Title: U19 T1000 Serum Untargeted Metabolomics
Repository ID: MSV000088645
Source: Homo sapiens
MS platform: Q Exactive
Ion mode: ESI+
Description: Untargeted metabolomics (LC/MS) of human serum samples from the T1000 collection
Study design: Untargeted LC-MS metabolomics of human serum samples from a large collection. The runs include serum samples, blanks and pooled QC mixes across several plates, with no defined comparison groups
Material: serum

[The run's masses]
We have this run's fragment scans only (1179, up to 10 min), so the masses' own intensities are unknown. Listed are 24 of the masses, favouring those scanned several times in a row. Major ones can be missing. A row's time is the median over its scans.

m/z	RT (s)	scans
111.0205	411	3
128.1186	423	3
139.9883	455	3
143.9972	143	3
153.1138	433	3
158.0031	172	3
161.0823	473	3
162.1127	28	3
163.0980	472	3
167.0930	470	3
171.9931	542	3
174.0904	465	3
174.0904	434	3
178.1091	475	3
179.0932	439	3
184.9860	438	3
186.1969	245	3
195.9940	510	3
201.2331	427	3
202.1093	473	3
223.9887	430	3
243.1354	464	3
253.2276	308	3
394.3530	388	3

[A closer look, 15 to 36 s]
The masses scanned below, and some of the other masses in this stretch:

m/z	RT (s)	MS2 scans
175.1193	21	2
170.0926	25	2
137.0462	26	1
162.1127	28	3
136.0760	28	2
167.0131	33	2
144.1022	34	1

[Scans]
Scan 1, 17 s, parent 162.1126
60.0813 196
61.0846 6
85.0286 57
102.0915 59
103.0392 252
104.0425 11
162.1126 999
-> The ion is C7H16NO3+.
Peaks:
162.1126 = precursor
103.0392 = C4H7O3+ loss of C3H9N
102.0915 = C5H12NO+ loss of C2H4O2
85.0286 = C4H5O2+
60.0813 = C3H10N+ loss of C4H6O3

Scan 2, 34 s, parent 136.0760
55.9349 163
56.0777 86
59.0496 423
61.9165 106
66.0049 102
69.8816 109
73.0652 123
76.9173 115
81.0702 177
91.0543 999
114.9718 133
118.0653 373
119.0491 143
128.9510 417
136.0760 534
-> The ion is C8H10NO+. Possibly formed in the source.
Peaks:
136.0760 = precursor
119.0491 = C8H7O+ loss of NH3
118.0653 = C8H8N+ loss of H2O
91.0543 = C7H7+ loss of CH3NO
81.0702 = C6H9+ loss of C2HNO
59.0496 = C3H7O+ loss of C5H3N

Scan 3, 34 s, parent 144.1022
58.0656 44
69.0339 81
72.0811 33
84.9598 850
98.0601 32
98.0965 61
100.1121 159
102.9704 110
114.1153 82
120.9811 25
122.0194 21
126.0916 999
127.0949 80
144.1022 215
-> The ion is C7H14NO2+.
Peaks:
144.1022 = precursor
126.0916 = C7H12NO+ loss of H2O
100.1121 = C6H14N+ loss of CO2
98.0965 = C6H12N+ loss of CH2O2
69.0339 = C4H5O+ loss of C3H9NO
58.0656 = C3H8N+ loss of C4H6O2

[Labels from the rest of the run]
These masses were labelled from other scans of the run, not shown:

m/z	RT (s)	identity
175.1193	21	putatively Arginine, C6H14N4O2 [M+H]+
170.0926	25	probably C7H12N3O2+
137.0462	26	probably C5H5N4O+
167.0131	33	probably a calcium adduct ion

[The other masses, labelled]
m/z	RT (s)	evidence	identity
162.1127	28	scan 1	C7H16NO3+
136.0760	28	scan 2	C8H10NO+
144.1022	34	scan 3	C7H14NO2+